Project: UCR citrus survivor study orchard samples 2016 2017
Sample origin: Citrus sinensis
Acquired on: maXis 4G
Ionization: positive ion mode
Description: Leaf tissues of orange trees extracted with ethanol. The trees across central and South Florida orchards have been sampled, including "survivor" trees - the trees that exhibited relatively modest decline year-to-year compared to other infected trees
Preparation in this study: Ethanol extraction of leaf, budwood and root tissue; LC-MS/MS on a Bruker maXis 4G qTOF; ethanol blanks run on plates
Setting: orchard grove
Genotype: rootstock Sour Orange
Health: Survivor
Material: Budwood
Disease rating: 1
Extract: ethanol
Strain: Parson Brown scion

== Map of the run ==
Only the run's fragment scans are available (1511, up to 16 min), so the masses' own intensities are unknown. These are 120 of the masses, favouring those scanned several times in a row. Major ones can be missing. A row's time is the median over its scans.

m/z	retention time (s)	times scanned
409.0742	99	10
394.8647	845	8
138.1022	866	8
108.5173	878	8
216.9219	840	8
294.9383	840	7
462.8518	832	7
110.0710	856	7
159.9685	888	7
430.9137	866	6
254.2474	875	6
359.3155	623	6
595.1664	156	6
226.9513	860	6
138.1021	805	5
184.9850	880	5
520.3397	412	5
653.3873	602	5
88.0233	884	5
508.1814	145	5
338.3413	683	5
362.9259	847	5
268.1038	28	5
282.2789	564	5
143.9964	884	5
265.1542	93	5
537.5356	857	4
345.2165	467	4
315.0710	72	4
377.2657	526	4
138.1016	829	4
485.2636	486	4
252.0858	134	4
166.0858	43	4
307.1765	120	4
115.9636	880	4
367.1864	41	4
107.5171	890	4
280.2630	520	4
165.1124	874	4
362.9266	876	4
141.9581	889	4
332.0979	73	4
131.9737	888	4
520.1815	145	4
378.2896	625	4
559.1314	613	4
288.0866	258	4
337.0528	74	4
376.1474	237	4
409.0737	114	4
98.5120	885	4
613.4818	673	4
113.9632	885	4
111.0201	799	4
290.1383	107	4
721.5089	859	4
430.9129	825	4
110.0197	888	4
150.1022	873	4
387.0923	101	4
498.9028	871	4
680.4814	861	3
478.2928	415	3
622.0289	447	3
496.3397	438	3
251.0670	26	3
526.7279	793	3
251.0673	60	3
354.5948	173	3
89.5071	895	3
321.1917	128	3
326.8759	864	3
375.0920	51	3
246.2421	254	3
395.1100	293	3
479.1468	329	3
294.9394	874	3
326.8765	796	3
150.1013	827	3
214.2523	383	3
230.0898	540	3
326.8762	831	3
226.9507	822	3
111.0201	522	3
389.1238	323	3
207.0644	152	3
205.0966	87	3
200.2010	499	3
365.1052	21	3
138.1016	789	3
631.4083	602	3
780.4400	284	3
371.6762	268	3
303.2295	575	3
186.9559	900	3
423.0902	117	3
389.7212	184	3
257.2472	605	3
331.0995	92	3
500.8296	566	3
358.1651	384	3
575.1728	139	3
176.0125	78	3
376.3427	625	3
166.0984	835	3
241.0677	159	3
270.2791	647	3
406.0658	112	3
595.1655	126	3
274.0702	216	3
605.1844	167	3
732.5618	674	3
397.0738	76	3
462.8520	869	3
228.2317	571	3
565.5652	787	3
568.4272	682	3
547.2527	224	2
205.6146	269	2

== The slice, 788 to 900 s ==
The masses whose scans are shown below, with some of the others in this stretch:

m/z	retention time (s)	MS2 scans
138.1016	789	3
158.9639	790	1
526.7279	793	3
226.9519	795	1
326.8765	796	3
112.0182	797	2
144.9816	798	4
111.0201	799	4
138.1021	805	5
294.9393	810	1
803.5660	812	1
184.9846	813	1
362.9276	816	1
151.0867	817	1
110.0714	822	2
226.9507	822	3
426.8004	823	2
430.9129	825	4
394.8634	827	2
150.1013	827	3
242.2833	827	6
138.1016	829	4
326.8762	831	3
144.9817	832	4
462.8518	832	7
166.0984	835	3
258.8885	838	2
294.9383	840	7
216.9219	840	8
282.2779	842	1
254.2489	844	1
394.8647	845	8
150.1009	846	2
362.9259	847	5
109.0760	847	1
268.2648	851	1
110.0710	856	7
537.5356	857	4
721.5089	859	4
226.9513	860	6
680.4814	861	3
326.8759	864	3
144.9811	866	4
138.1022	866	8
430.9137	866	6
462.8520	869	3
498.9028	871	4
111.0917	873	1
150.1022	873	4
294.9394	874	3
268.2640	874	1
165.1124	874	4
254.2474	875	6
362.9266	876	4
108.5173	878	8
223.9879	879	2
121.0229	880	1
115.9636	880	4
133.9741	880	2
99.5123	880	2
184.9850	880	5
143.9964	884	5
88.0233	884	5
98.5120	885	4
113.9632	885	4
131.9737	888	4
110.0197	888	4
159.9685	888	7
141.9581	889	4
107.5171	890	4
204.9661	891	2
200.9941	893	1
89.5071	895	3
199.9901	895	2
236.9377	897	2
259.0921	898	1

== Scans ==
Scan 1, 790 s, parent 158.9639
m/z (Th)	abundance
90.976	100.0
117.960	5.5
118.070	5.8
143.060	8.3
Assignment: Likely salt cluster ion. A better scan would help confirm this.

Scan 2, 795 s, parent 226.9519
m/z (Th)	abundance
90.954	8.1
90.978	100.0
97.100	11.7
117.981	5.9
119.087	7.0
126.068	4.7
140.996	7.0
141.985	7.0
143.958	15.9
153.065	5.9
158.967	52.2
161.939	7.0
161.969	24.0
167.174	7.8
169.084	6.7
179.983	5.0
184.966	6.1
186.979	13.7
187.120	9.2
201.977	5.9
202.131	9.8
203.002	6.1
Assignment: Likely salt cluster ion. A better scan would help confirm this.

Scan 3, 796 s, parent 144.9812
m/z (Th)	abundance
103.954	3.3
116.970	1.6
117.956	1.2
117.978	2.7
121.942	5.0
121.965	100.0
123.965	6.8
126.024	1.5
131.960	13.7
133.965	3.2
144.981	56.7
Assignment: Likely inorganic or metal-containing ion.

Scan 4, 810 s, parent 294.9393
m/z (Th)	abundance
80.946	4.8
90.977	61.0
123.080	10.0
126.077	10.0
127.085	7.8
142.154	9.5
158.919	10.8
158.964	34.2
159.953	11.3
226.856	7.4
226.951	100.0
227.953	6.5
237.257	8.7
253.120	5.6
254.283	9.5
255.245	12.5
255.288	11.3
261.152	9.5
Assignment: Likely salt cluster ion.

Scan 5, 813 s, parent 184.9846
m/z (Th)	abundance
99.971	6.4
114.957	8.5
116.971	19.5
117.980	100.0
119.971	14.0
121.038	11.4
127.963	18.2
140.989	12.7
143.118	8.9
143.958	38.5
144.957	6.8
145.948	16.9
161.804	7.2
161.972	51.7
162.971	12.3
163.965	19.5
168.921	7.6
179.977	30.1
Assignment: Likely inorganic or metal-containing ion.

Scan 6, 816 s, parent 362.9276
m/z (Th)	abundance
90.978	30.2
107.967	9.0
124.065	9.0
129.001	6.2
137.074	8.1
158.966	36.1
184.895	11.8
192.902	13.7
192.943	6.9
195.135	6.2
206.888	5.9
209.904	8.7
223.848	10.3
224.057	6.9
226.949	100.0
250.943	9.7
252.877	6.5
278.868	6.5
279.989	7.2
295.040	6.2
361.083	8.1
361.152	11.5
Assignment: Likely salt cluster ion. A better scan would help confirm this.

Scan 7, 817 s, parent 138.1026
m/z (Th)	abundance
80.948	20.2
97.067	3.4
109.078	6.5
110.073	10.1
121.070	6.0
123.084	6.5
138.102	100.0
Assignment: Ion formula probably C7H12N3+. A better scan would help confirm this.

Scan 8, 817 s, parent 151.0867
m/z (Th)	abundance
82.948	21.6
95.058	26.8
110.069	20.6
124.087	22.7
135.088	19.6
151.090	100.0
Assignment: Ion formula probably C8H11N2O+.

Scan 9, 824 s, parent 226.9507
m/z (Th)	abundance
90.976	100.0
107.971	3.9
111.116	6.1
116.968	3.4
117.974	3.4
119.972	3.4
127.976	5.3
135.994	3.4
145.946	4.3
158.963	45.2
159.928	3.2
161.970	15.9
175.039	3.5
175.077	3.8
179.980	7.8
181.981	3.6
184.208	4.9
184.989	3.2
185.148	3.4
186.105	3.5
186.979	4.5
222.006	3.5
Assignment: Likely salt cluster ion. A better scan would help confirm this.

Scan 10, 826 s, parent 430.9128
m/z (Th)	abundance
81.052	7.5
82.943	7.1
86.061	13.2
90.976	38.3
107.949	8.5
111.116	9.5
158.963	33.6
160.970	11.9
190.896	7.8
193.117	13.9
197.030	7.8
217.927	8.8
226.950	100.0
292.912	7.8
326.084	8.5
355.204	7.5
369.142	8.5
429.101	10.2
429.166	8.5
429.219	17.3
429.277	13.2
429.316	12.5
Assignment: Small ions: 111.116 C8H15+, 86.061 C4H8NO+.

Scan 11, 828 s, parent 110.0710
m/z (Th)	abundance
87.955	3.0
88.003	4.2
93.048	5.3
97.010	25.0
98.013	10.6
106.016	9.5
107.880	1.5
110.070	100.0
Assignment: C5H8N3+; most likely C5H7N3 as [M+H]+. No structure assigned.

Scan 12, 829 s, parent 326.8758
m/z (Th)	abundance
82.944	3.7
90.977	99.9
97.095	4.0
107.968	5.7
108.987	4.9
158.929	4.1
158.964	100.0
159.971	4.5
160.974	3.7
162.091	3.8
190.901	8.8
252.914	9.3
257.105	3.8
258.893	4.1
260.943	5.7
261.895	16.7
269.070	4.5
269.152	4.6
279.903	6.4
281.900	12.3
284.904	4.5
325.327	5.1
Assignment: Likely inorganic or metal-containing ion.

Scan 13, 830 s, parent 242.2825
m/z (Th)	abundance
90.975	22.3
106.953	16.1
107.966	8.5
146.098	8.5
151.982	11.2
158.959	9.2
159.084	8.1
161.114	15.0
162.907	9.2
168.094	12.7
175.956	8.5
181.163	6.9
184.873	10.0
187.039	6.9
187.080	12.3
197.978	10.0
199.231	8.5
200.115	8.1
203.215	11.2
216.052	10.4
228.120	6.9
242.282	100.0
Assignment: Ion formula probably C16H36N+. A better scan would help confirm this.

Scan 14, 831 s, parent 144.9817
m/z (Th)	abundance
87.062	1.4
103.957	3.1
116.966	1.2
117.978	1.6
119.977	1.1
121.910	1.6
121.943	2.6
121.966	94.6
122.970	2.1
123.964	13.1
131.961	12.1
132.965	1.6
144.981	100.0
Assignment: Likely inorganic or metal-containing ion.

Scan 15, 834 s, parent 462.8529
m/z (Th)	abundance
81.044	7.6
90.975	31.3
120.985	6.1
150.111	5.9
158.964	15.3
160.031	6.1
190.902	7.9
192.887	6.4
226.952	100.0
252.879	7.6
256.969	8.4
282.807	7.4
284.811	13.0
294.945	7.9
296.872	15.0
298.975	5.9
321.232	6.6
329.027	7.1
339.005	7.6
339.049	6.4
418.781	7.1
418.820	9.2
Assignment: Ion formula probably C17H7BrCl2KO4+. A better scan would help confirm this.

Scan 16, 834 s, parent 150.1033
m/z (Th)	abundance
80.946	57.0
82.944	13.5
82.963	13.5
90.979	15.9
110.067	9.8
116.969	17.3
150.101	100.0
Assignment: Composition C8H12N3+; not identified further. A better scan would help confirm this.

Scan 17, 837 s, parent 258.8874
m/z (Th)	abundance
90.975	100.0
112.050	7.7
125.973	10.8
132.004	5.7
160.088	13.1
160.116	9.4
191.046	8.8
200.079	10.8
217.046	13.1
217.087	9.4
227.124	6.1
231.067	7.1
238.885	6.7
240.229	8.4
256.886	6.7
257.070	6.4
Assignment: Likely salt cluster ion: CH5O4Cl2Na3K+. A better scan would help confirm this.

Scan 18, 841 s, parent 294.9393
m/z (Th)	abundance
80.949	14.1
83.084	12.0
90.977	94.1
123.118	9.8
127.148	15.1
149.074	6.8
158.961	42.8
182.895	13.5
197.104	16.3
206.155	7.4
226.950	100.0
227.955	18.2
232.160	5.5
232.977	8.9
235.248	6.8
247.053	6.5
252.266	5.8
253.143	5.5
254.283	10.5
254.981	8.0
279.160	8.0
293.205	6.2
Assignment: Likely salt cluster ion.

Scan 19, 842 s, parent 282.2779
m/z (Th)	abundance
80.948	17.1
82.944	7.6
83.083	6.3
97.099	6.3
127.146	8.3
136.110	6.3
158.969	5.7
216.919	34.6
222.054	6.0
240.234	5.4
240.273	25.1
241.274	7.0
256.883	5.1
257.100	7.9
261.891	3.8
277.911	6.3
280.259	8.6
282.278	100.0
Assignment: Ion formula probably C18H36NO+. A better scan would help confirm this.

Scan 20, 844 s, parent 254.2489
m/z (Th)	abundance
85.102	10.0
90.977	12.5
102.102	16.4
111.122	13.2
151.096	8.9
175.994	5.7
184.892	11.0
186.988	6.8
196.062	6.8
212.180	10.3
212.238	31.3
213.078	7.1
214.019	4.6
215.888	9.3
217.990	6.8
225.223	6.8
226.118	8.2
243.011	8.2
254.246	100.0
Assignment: Ion formula probably C16H32NO+. A better scan would help confirm this.

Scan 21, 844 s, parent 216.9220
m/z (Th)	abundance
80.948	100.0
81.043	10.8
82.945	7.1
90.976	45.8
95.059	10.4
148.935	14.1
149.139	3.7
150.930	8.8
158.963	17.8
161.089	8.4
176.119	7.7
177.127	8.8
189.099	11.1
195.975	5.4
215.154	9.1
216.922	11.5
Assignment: Likely inorganic or metal-containing ion.

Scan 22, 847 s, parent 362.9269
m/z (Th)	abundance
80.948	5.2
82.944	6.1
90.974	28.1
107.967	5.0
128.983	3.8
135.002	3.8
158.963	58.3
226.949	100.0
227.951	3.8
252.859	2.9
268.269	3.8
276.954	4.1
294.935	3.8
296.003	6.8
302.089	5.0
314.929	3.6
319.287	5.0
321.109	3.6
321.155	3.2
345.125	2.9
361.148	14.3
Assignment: Likely salt cluster ion.

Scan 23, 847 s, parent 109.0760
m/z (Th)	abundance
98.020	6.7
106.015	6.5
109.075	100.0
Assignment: Ion formula probably C6H9N2+.

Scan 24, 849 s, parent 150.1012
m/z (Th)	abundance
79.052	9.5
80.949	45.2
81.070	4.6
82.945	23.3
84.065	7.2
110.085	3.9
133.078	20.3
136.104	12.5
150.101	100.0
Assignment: Ion formula probably C8H12N3+. A better scan would help confirm this.

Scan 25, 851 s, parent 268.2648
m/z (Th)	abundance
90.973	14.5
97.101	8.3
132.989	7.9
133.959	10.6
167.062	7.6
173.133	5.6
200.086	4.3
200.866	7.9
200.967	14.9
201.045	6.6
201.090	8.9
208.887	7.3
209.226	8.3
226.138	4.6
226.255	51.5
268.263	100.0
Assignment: Ion formula probably C17H34NO+. A better scan would help confirm this.

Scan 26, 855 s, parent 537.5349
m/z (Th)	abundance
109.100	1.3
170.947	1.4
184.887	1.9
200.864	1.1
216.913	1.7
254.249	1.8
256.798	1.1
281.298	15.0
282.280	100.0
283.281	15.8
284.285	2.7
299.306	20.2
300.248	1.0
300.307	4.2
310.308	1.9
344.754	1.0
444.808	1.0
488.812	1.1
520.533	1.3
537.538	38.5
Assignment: [M+H]+ of C34H68N2O2; a weak lead is N-[2-(hexadecanoylamino)ethyl]hexadecanamide, CCCCCCCCCCCCCCCC(=O)NCCNC(=O)CCCCCCCCCCCCCCC or something close to it. Likely class: Fatty Acyls. A better scan would help confirm this.
Annotated peaks:
  537.538: C34H69N2O2+ (precursor)
  299.306: C18H39N2O+
  282.280: C18H36NO+

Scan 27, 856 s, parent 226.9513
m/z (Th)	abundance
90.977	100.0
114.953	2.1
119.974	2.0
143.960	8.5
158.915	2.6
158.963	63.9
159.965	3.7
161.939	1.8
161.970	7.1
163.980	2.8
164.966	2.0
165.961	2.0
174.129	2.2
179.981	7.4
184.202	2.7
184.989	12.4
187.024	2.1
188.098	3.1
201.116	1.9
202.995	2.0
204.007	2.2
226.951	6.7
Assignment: Likely salt cluster ion.

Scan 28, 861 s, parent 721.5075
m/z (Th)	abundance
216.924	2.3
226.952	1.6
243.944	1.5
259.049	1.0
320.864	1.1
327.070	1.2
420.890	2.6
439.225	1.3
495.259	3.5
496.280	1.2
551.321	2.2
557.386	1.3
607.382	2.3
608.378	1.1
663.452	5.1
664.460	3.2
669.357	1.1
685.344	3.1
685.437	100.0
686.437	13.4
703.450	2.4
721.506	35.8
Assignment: Ion formula probably C44H70N2O4P+. This ion alone may not settle the call. Some main peaks are unassigned, so the spectrum may be mixed.

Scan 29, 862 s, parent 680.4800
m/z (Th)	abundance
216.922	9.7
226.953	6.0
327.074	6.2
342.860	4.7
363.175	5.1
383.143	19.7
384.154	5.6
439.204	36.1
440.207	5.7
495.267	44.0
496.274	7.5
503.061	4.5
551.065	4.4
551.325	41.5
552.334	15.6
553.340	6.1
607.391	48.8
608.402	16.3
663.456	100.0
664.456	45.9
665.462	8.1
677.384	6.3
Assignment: [M+NH4]+ of C42H63O4P, probably Tris(2,4-di-tert-butylphenyl)phosphate, CC(C)(C)c1ccc(OP(=O)(Oc2ccc(C(C)(C)C)cc2C(C)(C)C)Oc2ccc(C(C)(C)C)cc2C(C)(C)C)c(C(C)(C)C)c1. Likely class: Organic phosphoric acids and derivatives.
Annotated peaks:
  663.456: C42H64O4P+ (loss of NH3)
  607.391: C38H56O4P+ (loss of C4H11N)
  551.325: C34H48O4P+
  495.267: C30H40O4P+
  439.204: C26H32O4P+
  383.143: C22H24O4P+
Chance of each structure for C42H63O4P [M+NH4]+:
  Tris(2,4-di-tert-butylphenyl)phosphate, CC(C)(C)c1ccc(OP(=O)(Oc2ccc(C(C)(C)C)cc2C(C)(C)C)Oc2ccc(C(C)(C)C)cc2C(C)(C)C)c(C(C)(C)C)c1 (81%)
  none of these (19%)

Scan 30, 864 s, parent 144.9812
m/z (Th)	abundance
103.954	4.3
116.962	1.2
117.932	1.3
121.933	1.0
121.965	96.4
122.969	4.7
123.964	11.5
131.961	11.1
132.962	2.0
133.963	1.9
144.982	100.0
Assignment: Likely inorganic or metal-containing ion.

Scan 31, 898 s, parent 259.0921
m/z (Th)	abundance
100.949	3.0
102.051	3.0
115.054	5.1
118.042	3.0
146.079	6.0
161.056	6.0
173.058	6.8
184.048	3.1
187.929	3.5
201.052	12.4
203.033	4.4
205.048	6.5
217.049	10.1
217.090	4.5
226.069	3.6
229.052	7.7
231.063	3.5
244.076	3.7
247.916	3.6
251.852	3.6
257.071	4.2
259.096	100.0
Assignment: Small ions: 115.054 C9H7+.

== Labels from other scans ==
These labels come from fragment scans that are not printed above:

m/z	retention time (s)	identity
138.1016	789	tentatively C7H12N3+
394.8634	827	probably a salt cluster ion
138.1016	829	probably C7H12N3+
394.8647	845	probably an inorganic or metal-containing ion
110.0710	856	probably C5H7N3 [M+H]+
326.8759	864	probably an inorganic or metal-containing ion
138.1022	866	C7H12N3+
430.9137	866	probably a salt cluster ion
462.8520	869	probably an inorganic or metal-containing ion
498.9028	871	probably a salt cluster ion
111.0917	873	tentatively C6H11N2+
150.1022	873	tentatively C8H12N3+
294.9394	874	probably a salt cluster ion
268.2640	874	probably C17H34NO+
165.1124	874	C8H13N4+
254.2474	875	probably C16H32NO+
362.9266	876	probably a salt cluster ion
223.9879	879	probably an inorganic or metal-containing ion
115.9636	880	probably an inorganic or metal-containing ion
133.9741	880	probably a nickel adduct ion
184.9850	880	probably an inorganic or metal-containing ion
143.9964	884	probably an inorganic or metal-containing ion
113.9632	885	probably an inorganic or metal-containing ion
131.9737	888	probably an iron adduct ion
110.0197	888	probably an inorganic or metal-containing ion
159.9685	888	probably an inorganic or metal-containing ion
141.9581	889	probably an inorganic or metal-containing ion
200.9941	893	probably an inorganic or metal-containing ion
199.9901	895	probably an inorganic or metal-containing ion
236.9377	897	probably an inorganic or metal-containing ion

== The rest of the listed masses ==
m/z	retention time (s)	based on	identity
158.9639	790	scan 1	probably a salt cluster ion
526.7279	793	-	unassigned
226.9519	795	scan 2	probably a salt cluster ion
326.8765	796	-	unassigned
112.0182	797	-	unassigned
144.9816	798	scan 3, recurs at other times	probably an inorganic or metal-containing ion (perhaps background, or a peak's tail)
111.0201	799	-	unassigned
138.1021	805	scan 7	tentatively C7H12N3+
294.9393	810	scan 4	probably a salt cluster ion
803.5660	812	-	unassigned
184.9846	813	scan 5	probably an inorganic or metal-containing ion
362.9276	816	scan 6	probably a salt cluster ion
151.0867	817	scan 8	tentatively C8H11N2O+
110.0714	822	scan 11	probably C5H7N3 [M+H]+
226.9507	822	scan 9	probably a salt cluster ion
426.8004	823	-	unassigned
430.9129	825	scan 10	unassigned
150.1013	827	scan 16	probably C8H12N3+
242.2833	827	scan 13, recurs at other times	tentatively C16H36N+ (perhaps background, or a peak's tail)
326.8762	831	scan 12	probably an inorganic or metal-containing ion
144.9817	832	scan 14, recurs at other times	probably an inorganic or metal-containing ion (perhaps background, or a peak's tail)
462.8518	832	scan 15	tentatively C17H7BrCl2KO4+
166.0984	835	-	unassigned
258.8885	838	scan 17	probably a salt cluster ion
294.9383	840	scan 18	probably a salt cluster ion
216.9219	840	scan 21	probably an inorganic or metal-containing ion
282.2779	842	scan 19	tentatively C18H36NO+
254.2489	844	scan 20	tentatively C16H32NO+
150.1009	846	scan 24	tentatively C8H12N3+
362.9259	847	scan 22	probably a salt cluster ion
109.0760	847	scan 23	tentatively C6H9N2+
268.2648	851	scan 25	tentatively C17H34NO+
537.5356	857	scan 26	tentatively N-[2-(hexadecanoylamino)ethyl]hexadecanamide or an isomer, C34H68N2O2 [M+H]+, usually a lab contaminant
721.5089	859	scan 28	tentatively C44H70N2O4P+ (the spectrum may be mixed)
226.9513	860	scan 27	probably a salt cluster ion
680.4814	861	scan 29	likely Tris(2,4-di-tert-butylphenyl)phosphate, C42H63O4P [M+NH4]+, usually a lab contaminant
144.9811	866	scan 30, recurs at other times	probably an inorganic or metal-containing ion (perhaps background, or a peak's tail)
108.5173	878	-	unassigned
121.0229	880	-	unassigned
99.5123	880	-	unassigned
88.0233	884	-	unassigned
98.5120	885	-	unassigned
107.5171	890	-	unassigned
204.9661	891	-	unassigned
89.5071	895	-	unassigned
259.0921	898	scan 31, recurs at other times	unassigned (perhaps background, or a peak's tail)